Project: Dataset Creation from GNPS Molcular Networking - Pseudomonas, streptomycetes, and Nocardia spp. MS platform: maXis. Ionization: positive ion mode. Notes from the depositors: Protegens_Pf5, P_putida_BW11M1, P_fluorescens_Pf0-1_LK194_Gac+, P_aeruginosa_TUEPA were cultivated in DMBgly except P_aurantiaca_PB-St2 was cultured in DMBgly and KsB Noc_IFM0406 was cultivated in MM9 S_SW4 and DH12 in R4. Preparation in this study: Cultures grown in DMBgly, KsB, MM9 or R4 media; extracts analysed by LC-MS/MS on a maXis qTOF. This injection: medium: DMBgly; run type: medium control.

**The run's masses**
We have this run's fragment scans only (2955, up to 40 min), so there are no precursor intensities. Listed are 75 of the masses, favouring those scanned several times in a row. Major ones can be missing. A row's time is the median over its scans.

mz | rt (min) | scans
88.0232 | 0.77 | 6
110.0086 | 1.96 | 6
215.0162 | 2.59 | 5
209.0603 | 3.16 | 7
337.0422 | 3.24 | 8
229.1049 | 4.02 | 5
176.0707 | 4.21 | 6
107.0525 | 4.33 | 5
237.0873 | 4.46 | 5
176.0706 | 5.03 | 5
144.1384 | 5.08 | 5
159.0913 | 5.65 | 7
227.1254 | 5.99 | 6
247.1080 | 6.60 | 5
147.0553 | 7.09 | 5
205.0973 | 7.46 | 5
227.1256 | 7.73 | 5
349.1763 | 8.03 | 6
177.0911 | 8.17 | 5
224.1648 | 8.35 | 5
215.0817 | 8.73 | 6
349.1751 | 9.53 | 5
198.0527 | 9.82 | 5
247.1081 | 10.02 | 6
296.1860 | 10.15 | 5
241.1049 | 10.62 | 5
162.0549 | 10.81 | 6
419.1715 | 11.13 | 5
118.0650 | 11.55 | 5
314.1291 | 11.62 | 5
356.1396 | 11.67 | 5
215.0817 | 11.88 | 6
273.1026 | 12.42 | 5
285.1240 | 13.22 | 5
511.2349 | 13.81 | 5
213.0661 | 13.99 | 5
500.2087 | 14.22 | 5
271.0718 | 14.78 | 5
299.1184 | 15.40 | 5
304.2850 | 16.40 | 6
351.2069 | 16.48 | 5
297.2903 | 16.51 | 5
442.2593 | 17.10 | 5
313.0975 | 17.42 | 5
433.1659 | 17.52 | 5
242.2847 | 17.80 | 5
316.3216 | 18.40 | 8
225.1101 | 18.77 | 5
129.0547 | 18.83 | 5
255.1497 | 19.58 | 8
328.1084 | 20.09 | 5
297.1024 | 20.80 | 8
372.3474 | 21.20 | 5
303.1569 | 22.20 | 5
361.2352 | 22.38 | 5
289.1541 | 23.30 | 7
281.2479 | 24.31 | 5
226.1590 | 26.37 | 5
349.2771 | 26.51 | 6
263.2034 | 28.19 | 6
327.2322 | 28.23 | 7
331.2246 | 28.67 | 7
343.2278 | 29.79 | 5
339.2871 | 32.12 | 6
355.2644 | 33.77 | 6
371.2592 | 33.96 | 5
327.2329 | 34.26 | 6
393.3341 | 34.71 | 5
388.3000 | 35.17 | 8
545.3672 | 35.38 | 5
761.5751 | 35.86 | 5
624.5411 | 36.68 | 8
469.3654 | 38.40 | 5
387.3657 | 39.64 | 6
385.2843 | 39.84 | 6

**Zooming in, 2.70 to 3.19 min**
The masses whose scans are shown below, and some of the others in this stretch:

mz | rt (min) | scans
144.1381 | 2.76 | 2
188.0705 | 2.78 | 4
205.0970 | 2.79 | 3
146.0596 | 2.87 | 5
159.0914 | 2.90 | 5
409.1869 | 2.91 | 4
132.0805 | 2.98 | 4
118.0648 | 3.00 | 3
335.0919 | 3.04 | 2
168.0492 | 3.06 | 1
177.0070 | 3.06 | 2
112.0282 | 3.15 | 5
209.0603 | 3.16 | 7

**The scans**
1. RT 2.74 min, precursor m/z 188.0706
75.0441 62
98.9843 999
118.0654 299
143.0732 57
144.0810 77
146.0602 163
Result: The ion is C11H10NO2+. Much of the strong signal is not assigned to this ion.

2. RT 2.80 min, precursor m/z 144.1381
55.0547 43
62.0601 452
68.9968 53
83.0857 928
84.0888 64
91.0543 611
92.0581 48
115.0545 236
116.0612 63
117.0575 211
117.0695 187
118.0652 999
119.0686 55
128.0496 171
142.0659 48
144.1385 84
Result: C8H18NO+; most likely C8H17NO as [M+H]+. No structure assigned. Much of the strong signal is not assigned to this ion.

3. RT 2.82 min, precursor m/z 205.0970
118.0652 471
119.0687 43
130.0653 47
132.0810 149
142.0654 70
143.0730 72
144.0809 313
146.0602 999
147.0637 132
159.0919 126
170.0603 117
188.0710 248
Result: Neutral formula C11H12N2O2 ([M+H]+); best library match Tryptophan, SMILES NC(Cc1c[nH]c2ccccc12)C(=O)O. Stereochemistry is not determined.
Fragment ions:
- 188.0710: C11H10NO2+ (loss of NH3)
- 170.0603: C11H8NO+ (loss of H2O + NH3)
- 159.0919: C10H11N2+ tryptophan immonium
- 146.0602: C9H8NO+ (loss of C2H5NO)
- 144.0809: C10H10N+ (loss of CH3NO2)
- 142.0654: C10H8N+ (loss of CH5NO2)
- 132.0810: C9H10N+ (*Cc1c[nH]c2ccccc12)
- 130.0653: C9H8N+ indolylmethyl (quinolinium)
- 118.0652: C8H8N+ (*c1c[nH]c2ccccc12)

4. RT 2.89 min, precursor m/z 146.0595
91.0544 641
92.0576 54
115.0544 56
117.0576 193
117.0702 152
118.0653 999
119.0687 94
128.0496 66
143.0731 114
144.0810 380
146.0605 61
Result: The ion is C9H8NO+.
Fragment ions:
- 146.0605: precursor
- 128.0496: C9H6N+ (loss of H2O)
- 118.0653: C8H8N+ (loss of CO)
- 117.0576: C8H7N+•
- 91.0544: C7H7+ (loss of C2HNO)

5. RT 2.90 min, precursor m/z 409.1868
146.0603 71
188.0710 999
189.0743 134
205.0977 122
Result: The ion is C22H25N4O4+.
Fragment ions:
- 205.0977: C11H13N2O2+
- 188.0710: C11H10NO2+
- 146.0603: C9H8NO+

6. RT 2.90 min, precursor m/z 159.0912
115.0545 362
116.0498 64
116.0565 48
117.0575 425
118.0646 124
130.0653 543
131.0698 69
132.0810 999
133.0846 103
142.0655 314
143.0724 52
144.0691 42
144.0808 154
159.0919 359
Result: C10H11N2+; most likely C10H10N2 as [M+H]+. No structure assigned.
Fragment ions:
- 159.0919: precursor
- 142.0655: C10H8N+ (loss of NH3)
- 132.0810: C9H10N+ (loss of HCN)
- 130.0653: C9H8N+ (loss of CH3N)
- 118.0646: C8H8N+ (loss of C2H3N)
- 117.0575: C8H7N+•
- 116.0498: C8H6N+ (loss of C2H5N)
- 115.0545: C9H7+ (loss of CH4N2)
Chance of each structure for C10H10N2 [M+H]+:
- 1,2,3,4-tetrahydropyrrolo[2,3-b]indole, c1ccc2c3c([nH]c2c1)NCC3 0.15
- 4-(1H-pyridin-4-ylidene)-1H-pyridine, C1=CC(=C2C=CNC=C2)C=CN1 0.07
- 3-(aziridin-2-yl)-1H-indole, c1ccc2c(C3CN3)c[nH]c2c1 0.05
- 1,2,3,4-tetrahydropyrrolo[3,4-b]indole, c1ccc2c3c([nH]c2c1)CNC3 0.05
- 2-(1H-indol-3-yl)ethanimine, N=CCc1c[nH]c2ccccc12 0.04
- not listed 0.64

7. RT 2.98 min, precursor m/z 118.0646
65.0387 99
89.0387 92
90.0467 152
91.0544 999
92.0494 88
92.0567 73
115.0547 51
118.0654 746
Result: The ion is C8H8N+.
Fragment ions:
- 118.0654: precursor
- 92.0494: C6H6N+ (loss of C2H2)
- 91.0544: C7H7+ (loss of HCN)
- 90.0467: C7H6+•
- 89.0387: C7H5+ (loss of CH3N)
- 65.0387: C5H5+ (loss of C3H3N)

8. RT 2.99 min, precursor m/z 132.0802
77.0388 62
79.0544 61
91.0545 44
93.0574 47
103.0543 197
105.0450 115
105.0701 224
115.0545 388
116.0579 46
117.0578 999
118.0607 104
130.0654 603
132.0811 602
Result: The ion is C9H10N+.
Fragment ions:
- 132.0811: precursor
- 117.0578: C8H7N+•
- 115.0545: C9H7+ (loss of NH3)
- 105.0701: C8H9+ (loss of HCN)
- 103.0543: C8H7+ (loss of CH3N)
- 91.0545: C7H7+ (loss of C2H3N)
- 79.0544: C6H7+ (loss of C3H3N)
- 77.0388: C6H5+ (loss of C3H5N)

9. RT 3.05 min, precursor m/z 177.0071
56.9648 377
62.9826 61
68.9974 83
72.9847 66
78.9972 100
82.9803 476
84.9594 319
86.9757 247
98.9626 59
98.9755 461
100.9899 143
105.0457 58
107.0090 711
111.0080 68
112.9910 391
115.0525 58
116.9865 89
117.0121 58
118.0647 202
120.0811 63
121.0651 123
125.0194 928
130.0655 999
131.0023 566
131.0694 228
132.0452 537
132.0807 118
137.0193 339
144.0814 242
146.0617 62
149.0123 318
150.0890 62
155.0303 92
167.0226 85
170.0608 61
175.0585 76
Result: Mass differences fit CO to 149.0123, CH2O2 to 131.0023, CH2O2 + H2O to 112.9910. Fragments with one fitting formula: 111.0080 C5H3O3+.

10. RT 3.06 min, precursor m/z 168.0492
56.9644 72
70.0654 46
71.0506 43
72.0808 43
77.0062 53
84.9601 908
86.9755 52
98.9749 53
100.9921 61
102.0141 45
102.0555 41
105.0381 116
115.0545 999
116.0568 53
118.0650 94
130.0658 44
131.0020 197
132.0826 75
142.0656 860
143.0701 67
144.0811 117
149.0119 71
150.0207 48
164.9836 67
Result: Fragments with one fitting formula: 118.0650 C8H8N+.

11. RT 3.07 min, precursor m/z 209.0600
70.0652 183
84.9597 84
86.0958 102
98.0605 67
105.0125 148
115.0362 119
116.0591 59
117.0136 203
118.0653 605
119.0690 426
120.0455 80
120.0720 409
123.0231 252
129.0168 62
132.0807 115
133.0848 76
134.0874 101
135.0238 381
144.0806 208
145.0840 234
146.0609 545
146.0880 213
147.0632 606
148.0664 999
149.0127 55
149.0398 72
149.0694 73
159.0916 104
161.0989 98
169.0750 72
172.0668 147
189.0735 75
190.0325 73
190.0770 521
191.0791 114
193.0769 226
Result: Fragments with one fitting formula: 144.0806 C10H10N+, 132.0807 C9H10N+, 118.0653 C8H8N+, 98.0605 C5H8NO+, 70.0652 C4H8N+. Possible markers: 70.0652 (proline immonium).

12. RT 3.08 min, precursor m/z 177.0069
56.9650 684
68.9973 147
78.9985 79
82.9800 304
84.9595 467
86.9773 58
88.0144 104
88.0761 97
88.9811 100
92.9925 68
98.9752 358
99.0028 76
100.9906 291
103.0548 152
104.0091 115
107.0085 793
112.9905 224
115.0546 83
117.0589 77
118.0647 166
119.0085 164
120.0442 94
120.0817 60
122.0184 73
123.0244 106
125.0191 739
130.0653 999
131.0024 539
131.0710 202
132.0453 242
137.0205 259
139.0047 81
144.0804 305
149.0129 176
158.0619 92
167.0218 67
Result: Mass differences fit CO to 149.0129, CH2O2 to 131.0024, CH2O2 + H2O to 112.9905.

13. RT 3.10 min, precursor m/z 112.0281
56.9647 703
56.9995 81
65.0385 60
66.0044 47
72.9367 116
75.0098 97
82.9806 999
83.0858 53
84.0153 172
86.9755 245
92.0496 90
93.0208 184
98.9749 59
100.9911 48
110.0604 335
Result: No confident match or formula.

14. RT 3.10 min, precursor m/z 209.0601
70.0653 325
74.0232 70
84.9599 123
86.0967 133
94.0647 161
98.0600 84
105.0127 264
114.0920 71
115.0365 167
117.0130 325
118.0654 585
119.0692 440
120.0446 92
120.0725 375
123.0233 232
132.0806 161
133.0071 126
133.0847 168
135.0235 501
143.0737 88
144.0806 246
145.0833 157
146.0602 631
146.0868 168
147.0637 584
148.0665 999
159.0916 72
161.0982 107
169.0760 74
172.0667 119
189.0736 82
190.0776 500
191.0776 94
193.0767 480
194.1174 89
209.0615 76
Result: Fragments with one fitting formula: 144.0806 C10H10N+, 132.0806 C9H10N+, 118.0654 C8H8N+, 114.0920 C6H12NO+, 94.0647 C6H8N+, 86.0967 C5H12N+, 74.0232 C2H4NO2+, 70.0653 C4H8N+. Possible markers: 70.0653 (proline immonium).

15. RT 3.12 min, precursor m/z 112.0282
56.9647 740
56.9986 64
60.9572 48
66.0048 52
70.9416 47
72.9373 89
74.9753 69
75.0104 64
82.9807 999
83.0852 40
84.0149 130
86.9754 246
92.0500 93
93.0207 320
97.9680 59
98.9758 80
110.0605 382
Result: No confident match or formula.

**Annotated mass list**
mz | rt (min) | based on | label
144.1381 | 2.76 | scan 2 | probably C8H17NO [M+H]+ (the spectrum may be mixed)
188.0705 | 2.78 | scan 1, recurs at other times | probably C11H10NO2+ (the spectrum may be mixed) (perhaps background, or a peak's tail)
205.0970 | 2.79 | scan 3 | putatively Tryptophan, C11H12N2O2 [M+H]+
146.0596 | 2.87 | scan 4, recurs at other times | C9H8NO+ (perhaps background, or a peak's tail)
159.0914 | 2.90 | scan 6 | probably C10H10N2 [M+H]+
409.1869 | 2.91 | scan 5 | C22H25N4O4+
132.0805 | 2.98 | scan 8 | C9H10N+
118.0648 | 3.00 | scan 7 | C8H8N+
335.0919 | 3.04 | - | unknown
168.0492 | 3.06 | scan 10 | unknown
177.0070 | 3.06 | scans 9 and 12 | unknown
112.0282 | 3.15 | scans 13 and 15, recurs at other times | unknown (perhaps background, or a peak's tail)
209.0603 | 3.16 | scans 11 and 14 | unknown